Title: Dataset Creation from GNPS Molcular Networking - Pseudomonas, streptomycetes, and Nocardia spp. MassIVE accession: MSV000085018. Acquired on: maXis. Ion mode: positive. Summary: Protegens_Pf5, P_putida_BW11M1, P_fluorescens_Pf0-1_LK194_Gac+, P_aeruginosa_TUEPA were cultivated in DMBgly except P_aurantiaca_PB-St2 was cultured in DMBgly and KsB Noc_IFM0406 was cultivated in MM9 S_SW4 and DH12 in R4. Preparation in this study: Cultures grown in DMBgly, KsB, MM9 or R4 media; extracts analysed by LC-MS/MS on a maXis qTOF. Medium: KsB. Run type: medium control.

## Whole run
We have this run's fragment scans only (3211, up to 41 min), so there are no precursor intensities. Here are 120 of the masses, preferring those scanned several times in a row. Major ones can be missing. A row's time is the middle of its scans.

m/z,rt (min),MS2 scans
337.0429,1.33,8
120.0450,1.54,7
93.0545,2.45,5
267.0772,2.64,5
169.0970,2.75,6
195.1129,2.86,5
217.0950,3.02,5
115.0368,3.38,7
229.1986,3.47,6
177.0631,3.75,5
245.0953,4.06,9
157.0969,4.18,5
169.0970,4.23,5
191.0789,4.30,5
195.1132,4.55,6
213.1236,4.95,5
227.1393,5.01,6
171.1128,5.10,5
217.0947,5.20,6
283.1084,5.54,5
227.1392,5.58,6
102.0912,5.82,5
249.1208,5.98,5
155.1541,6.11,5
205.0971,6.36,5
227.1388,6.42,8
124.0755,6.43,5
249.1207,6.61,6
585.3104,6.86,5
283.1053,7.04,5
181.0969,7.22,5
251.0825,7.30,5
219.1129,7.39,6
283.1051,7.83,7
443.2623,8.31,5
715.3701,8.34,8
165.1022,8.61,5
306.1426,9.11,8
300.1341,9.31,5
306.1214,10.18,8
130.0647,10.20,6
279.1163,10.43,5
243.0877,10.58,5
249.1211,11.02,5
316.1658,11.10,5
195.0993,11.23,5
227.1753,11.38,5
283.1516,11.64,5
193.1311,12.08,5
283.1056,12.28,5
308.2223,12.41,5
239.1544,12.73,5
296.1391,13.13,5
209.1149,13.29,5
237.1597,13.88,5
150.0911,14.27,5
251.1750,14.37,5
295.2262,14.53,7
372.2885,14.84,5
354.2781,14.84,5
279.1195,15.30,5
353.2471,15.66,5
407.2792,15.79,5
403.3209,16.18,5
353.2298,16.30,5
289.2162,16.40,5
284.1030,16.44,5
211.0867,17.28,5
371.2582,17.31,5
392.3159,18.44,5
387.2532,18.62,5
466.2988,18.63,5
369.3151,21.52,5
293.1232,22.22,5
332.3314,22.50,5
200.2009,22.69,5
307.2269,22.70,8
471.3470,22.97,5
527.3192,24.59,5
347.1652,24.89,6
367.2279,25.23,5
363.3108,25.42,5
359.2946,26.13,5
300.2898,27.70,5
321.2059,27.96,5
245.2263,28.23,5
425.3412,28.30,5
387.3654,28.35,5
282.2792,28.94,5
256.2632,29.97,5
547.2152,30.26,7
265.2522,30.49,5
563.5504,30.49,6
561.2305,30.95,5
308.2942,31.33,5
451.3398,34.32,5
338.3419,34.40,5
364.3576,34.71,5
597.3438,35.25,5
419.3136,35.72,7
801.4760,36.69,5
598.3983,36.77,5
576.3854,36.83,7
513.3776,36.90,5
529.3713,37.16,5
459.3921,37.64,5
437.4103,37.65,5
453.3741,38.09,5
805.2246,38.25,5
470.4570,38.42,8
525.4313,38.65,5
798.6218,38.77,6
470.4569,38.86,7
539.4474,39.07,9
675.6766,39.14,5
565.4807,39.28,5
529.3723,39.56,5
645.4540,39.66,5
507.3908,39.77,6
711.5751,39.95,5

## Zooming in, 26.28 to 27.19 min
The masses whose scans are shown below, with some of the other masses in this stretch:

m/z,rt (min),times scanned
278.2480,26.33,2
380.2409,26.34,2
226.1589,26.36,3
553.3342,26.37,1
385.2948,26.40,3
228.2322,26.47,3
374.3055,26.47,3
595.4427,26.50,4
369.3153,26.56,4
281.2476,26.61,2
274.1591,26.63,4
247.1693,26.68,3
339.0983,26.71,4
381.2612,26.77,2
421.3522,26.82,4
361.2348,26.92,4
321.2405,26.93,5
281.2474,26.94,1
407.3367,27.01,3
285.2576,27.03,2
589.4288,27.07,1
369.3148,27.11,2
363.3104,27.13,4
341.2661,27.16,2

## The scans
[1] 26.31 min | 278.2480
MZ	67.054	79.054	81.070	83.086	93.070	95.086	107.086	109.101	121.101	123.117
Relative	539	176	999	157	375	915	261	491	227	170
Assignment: Composition C18H32NO+; not identified further.
Annotated peaks:
123.117 C9H15+ (C9H17NO lost)
121.101 C9H13+ (C9H19NO lost)
109.101 C8H13+ (C10H19NO lost)
107.086 C8H11+ (C10H21NO lost)
95.086 C7H11+ (C11H21NO lost)
93.070 C7H9+ (C11H23NO lost)
83.086 C6H11+ (C12H21NO lost)
81.070 C6H9+ (C12H23NO lost)
79.054 C6H7+ (C12H25NO lost)
67.054 C5H7+

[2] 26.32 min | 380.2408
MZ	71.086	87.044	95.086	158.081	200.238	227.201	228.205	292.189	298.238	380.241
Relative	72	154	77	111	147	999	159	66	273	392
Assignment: Low-mass fragments fit 158.081 C7H12NO3+, 95.086 C7H11+, 87.044 C4H7O2+, 71.086 C5H11+.

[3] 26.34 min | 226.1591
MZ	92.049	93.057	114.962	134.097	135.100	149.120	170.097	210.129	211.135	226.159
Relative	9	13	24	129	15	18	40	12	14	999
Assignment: Composition C16H20N+; not identified further. Class: Benzene and substituted derivatives.
Annotated peaks:
226.159 precursor
211.135 C15H17N+•
210.129 C15H16N+ (CH4 lost)
170.097 C12H12N+ (C4H8 lost)
149.120 C10H15N+•
134.097 C9H12N+ (C7H8 lost)
92.049 C6H6N+ (C10H14 lost)

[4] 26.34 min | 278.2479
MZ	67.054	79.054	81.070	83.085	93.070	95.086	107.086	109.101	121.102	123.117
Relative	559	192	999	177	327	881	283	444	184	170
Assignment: Composition C18H32NO+; not identified further. Class: Fatty Acyls.
Annotated peaks:
123.117 C9H15+ (C9H17NO lost)
121.102 C9H13+ (C9H19NO lost)
109.101 C8H13+ (C10H19NO lost)
107.086 C8H11+ (C10H21NO lost)
95.086 C7H11+ (C11H21NO lost)
93.070 C7H9+ (C11H23NO lost)
83.085 C6H11+ (C12H21NO lost)
81.070 C6H9+ (C12H23NO lost)
79.054 C6H7+ (C12H25NO lost)
67.054 C5H7+

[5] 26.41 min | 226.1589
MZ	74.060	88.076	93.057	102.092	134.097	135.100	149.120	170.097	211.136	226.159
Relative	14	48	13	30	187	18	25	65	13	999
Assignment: Composition C16H20N+; not identified further. Class: Benzene and substituted derivatives.
Annotated peaks:
226.159 precursor
170.097 C12H12N+ (C4H8 lost)
149.120 C10H15N+•
134.097 C9H12N+ (C7H8 lost)

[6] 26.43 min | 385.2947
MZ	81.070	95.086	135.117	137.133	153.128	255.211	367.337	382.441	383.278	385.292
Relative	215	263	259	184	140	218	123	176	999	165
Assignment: Low-mass fragments fit 137.133 C10H17+, 135.117 C10H15+, 95.086 C7H11+, 81.070 C6H9+.

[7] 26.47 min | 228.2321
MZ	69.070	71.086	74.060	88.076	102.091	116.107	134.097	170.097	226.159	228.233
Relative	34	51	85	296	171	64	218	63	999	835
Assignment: Tentative composition C14H30NO+. This spectrum alone may not be enough to confirm it.

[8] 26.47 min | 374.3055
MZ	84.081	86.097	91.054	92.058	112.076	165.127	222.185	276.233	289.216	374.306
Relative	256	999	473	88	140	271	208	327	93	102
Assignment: Tentative composition C24H40NO2+.
Annotated peaks:
374.306 precursor
289.216 C19H29O2+ (C5H11N lost)
276.233 C18H30NO+ (C6H10O lost)
222.185 C14H24NO+ (C10H16O lost)
165.127 C11H17O+
112.076 C6H10NO+
91.054 C7H7+
86.097 C5H12N+
84.081 C5H10N+

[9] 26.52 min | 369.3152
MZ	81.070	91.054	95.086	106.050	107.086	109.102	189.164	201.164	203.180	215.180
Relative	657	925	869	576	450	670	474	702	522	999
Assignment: Composition C26H41O+; not identified further.
Annotated peaks:
215.180 C16H23+ (C10H18O lost)
203.180 C15H23+ (C11H18O lost)
201.164 C15H21+ (C11H20O lost)
189.164 C14H21+ (C12H20O lost)
109.102 C8H13+
107.086 C8H11+
95.086 C7H11+
91.054 C7H7+
81.070 C6H9+

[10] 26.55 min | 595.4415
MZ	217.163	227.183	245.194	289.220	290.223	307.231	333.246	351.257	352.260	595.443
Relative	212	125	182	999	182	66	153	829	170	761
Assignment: Ion C32H67O5S2+, likely [M+H]+ of C32H66O5S2; structure open.
Annotated peaks:
595.443 precursor
351.257 C18H39O4S+
333.246 C18H37O3S+
307.231 C16H35O3S+
289.220 C16H33O2S+
245.194 C14H29OS+
227.183 C14H27S+
217.163 C12H25OS+
Ranked candidates for C32H66O5S2 [M+H]+:
CCCCCCCCCCCCS(=O)CCOCCOCCOCCS(=O)CCCCCCCCCCCC (in silico) 0.21
none of these 0.79

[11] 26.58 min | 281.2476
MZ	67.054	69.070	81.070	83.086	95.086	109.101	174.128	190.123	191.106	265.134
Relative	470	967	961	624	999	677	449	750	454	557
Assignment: Tentatively the lipid FA 18:2 (C18H32O2, [M+H]+).
Annotated peaks:
109.101 C8H13+ (C10H20O2 lost)
95.086 C7H11+ (C11H22O2 lost)
83.086 C6H11+ (C12H22O2 lost)
81.070 C6H9+
69.070 C5H9+
67.054 C5H7+

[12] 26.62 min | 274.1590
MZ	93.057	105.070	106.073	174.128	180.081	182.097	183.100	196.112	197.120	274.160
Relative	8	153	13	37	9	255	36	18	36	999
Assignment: Ion C20H20N+, likely [M+H]+ of C20H19N; structure open.
Annotated peaks:
274.160 precursor
197.120 C14H15N+•
196.112 C14H14N+ (C6H6 lost)
182.097 C13H12N+ (C7H8 lost)
174.128 C12H16N+ (C8H4 lost)
105.070 C8H9+ (C12H11N lost)

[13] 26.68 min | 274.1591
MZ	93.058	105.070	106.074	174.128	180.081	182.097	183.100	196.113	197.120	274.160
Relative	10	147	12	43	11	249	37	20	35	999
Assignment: Ion C20H20N+, likely [M+H]+ of C20H19N; structure open.
Annotated peaks:
274.160 precursor
197.120 C14H15N+•
196.113 C14H14N+ (C6H6 lost)
182.097 C13H12N+ (C7H8 lost)
180.081 C13H10N+ (C7H10 lost)
174.128 C12H16N+ (C8H4 lost)
105.070 C8H9+ (C12H11N lost)

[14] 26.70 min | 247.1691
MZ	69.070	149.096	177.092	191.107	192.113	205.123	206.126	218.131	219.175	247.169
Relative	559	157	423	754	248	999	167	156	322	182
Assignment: Neutral losses: CO to 219.175, C3H6 to 205.123, C4H8 to 191.107. Low-mass fragments fit 149.096 C10H13O+, 69.070 C5H9+.

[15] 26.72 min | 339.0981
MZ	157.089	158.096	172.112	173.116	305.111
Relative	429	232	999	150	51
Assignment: Low-mass fragments fit 158.096 C11H12N+. Candidate ion formulas, none certain: C19H19N2S2+, score 0.41.

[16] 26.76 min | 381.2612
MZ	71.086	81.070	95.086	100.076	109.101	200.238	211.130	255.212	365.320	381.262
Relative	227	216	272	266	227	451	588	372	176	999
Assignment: Tentative composition C20H38NaO5+. This scan alone may not settle the call.
Annotated peaks:
381.262 precursor
255.212 C19H27+
211.130 C10H20NaO3+ (C10H18O2 lost)
109.101 C8H13+
95.086 C7H11+
81.070 C6H9+
71.086 C5H11+

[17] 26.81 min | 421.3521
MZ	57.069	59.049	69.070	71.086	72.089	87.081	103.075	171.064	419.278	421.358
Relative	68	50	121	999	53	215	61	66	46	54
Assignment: Ion C23H49O6+, likely [M+H]+ of C23H48O6; structure open. This scan alone may not settle the call.
Annotated peaks:
421.358 precursor
103.075 C5H11O2+
87.081 C5H11O+
71.086 C5H11+
69.070 C5H9+
59.049 C3H7O+
57.069 C4H9+

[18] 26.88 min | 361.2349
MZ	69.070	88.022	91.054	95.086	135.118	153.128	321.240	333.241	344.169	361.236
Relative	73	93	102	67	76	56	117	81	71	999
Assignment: Neutral losses: CO to 333.241. Low-mass fragments fit 153.128 C10H17O+, 95.086 C7H11+, 91.054 C7H7+, 69.070 C5H9+. Commonly read as 91.054 (benzyl or tropylium), though other structures fit.

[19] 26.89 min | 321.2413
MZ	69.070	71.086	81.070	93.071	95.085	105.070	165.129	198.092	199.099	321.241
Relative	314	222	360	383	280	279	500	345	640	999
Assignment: Low-mass fragments fit 105.070 C8H9+, 95.085 C7H11+, 93.071 C7H9+, 81.070 C6H9+, 71.086 C5H11+, 69.070 C5H9+.

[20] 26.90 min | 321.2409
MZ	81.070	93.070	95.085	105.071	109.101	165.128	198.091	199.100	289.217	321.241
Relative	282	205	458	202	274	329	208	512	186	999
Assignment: Low-mass fragments fit 109.101 C8H13+, 105.071 C8H9+, 95.085 C7H11+, 93.070 C7H9+, 81.070 C6H9+.

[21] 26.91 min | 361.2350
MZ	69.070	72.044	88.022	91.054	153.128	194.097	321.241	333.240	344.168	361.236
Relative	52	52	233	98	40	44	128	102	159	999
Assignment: Neutral losses: CO to 333.240. Low-mass fragments fit 153.128 C10H17O+, 91.054 C7H7+, 72.044 C3H6NO+, 69.070 C5H9+. Commonly read as 91.054 (benzyl or tropylium), though other structures fit.

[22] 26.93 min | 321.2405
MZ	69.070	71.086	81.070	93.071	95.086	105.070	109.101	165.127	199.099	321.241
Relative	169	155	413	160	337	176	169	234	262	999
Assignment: Tentative composition C20H33O3+. This scan alone may not settle the call.
Annotated peaks:
321.241 precursor
165.127 C11H17O+ (C9H16O2 lost)
109.101 C8H13+
105.070 C8H9+
95.086 C7H11+
93.071 C7H9+
81.070 C6H9+
71.086 C5H11+
69.070 C5H9+

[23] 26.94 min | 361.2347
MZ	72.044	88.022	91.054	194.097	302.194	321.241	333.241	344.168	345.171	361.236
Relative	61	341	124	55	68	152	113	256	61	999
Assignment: Neutral losses: CO to 333.241. Low-mass fragments fit 91.054 C7H7+, 72.044 C3H6NO+. Commonly read as 91.054 (benzyl or tropylium), though other structures fit.

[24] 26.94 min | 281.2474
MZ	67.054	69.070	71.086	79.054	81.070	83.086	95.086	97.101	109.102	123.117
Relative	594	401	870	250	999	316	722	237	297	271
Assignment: Tentatively the lipid FA 18:1;O (C18H34O3, [M+H-H2O]+).
Annotated peaks:
123.117 C9H15+ (C9H18O2 lost)
109.102 C8H13+ (C10H20O2 lost)
97.101 C7H13+ (C11H20O2 lost)
95.086 C7H11+ (C11H22O2 lost)
83.086 C6H11+ (C12H22O2 lost)
81.070 C6H9+
79.054 C6H7+
71.086 C5H11+
69.070 C5H9+
67.054 C5H7+

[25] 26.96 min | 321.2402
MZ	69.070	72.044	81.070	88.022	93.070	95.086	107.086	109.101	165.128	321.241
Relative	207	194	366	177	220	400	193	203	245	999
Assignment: Low-mass fragments fit 109.101 C8H13+, 107.086 C8H11+, 95.086 C7H11+, 93.070 C7H9+, 81.070 C6H9+, 72.044 C3H6NO+, 69.070 C5H9+.

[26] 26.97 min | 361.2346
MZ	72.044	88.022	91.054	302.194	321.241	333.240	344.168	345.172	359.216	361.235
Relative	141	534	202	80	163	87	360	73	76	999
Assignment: Neutral losses: CO to 333.240. Low-mass fragments fit 91.054 C7H7+, 72.044 C3H6NO+. Commonly read as 91.054 (benzyl or tropylium), though other structures fit.

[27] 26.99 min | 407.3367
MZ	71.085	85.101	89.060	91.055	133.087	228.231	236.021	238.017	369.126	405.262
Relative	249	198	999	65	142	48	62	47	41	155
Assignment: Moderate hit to Laureth-5, CCCCCCCCCCCCOCCOCCOCCOCCOCCO; C22H46O6 as [M+H]+. The formula is firmer than the structure. The spectrum does not place double bonds or branches.
Annotated peaks:
85.101 C6H13+
71.085 C5H11+

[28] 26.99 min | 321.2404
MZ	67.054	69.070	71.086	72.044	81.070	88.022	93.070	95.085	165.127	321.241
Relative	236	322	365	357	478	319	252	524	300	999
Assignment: Low-mass fragments fit 95.085 C7H11+, 93.070 C7H9+, 81.070 C6H9+, 72.044 C3H6NO+, 71.086 C5H11+, 69.070 C5H9+, 67.054 C5H7+.

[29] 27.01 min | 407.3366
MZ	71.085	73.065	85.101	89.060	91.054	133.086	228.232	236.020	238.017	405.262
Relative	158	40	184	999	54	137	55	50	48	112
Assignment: [M+H]+ of C22H46O6. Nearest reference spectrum Laureth-5, CCCCCCCCCCCCOCCOCCOCCOCCOCCO; the fit is partial, so an isomer is as likely. The spectrum does not place double bonds or branches.
Annotated peaks:
85.101 C6H13+
73.065 C4H9O+
71.085 C5H11+

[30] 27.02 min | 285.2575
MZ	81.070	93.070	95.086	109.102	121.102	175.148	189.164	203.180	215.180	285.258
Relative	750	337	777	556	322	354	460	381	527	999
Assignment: Composition C21H33+; not identified further.
Annotated peaks:
285.258 precursor
215.180 C16H23+ (C5H10 lost)
203.180 C15H23+ (C6H10 lost)
189.164 C14H21+ (C7H12 lost)
175.148 C13H19+ (C8H14 lost)
121.102 C9H13+ (C12H20 lost)
109.102 C8H13+ (C13H20 lost)
95.086 C7H11+ (C14H22 lost)
93.070 C7H9+ (C14H24 lost)
81.070 C6H9+

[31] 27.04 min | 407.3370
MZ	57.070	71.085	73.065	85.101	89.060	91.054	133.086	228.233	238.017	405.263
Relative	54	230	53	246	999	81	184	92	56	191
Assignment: Level 3: C22H46O6 | [M+H]+ | Laureth-5 or isomer | C(COCCOCCOCCO)OCCOCCCCCCCCCCCC The spectrum does not place double bonds or branches.
Annotated peaks:
85.101 C6H13+
73.065 C4H9O+
71.085 C5H11+
57.070 C4H9+

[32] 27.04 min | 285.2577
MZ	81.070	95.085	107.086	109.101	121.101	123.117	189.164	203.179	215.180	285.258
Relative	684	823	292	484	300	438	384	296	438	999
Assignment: Composition C21H33+; not identified further.
Annotated peaks:
285.258 precursor
215.180 C16H23+ (C5H10 lost)
203.179 C15H23+ (C6H10 lost)
189.164 C14H21+ (C7H12 lost)
123.117 C9H15+ (C12H18 lost)
121.101 C9H13+ (C12H20 lost)
109.101 C8H13+ (C13H20 lost)
107.086 C8H11+ (C13H22 lost)
95.085 C7H11+ (C14H22 lost)
81.070 C6H9+

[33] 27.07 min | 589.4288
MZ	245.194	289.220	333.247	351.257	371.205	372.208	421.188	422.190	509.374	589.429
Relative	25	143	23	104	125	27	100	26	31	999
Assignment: No annotation.

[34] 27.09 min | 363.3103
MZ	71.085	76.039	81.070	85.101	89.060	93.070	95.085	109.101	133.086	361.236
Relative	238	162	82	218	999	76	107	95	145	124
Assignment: Tentatively 3,6,9,12-Tetraoxatetracosan-1-ol, CCCCCCCCCCCCOCCOCCOCCOCCO or a related isomer (C20H42O5, [M+H]+). Class: Organooxygen compounds.
Annotated peaks:
109.101 C8H13+
95.085 C7H11+
93.070 C7H9+
85.101 C6H13+
81.070 C6H9+
71.085 C5H11+

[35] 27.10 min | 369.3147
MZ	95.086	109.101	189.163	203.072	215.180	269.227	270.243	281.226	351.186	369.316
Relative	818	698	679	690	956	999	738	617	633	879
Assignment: Tentative composition C26H41O+.
Annotated peaks:
369.316 precursor
281.226 C21H29+ (C5H12O lost)
269.227 C20H29+ (C6H12O lost)
215.180 C16H23+ (C10H18O lost)
189.163 C14H21+ (C12H20O lost)
109.101 C8H13+
95.086 C7H11+

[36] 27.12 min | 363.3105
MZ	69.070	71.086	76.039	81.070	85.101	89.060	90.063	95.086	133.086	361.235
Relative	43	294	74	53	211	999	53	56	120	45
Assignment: Likely 3,6,9,12-Tetraoxatetracosan-1-ol, CCCCCCCCCCCCOCCOCCOCCOCCO or a close isomer (C20H42O5, [M+H]+). Class: Organooxygen compounds.
Annotated peaks:
95.086 C7H11+
85.101 C6H13+
81.070 C6H9+
71.086 C5H11+
69.070 C5H9+

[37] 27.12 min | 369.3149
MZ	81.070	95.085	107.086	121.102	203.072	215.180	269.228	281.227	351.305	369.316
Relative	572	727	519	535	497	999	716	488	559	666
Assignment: Composition C26H41O+; not identified further.
Annotated peaks:
369.316 precursor
351.305 C26H39+ (H2O lost)
281.227 C21H29+ (C5H12O lost)
269.228 C20H29+ (C6H12O lost)
215.180 C16H23+ (C10H18O lost)
121.102 C9H13+
107.086 C8H11+
95.085 C7H11+
81.070 C6H9+

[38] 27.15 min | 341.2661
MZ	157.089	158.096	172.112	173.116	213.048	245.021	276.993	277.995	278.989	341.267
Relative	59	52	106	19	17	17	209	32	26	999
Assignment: Composition C18H38NaO4+; not identified further. Another ion of the same compound would help confirm this.

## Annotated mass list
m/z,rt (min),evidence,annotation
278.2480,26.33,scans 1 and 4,C18H32NO+
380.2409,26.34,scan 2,unlabelled
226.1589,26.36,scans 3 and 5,C16H20N+
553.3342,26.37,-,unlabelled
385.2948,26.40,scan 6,unlabelled
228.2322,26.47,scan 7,tentatively C14H30NO+
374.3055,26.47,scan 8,tentatively C24H40NO2+
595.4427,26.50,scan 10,probably C32H66O5S2 [M+H]+
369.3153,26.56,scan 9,C26H41O+
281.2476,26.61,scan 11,"tentatively FA 18:2, C18H32O2 [M+H]+"
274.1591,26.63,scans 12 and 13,probably C20H19N [M+H]+
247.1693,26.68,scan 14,unlabelled
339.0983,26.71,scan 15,unlabelled
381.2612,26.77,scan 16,tentatively C20H38NaO5+
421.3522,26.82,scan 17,probably C23H48O6 [M+H]+
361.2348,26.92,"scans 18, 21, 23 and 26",unlabelled
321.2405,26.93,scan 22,tentatively C20H33O3+
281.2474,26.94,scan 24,"tentatively FA 18:1;O, C18H34O3 [M+H-H2O]+"
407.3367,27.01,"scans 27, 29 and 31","tentatively Laureth-5 or an isomer, C22H46O6 [M+H]+, usually a lab contaminant"
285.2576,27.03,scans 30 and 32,C21H33+
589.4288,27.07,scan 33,unlabelled
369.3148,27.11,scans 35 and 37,tentatively C26H41O+
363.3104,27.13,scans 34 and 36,"likely 3,6,9,12-Tetraoxatetracosan-1-ol or an isomer, C20H42O5 [M+H]+, usually a lab contaminant"
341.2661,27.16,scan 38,probably C18H38NaO4+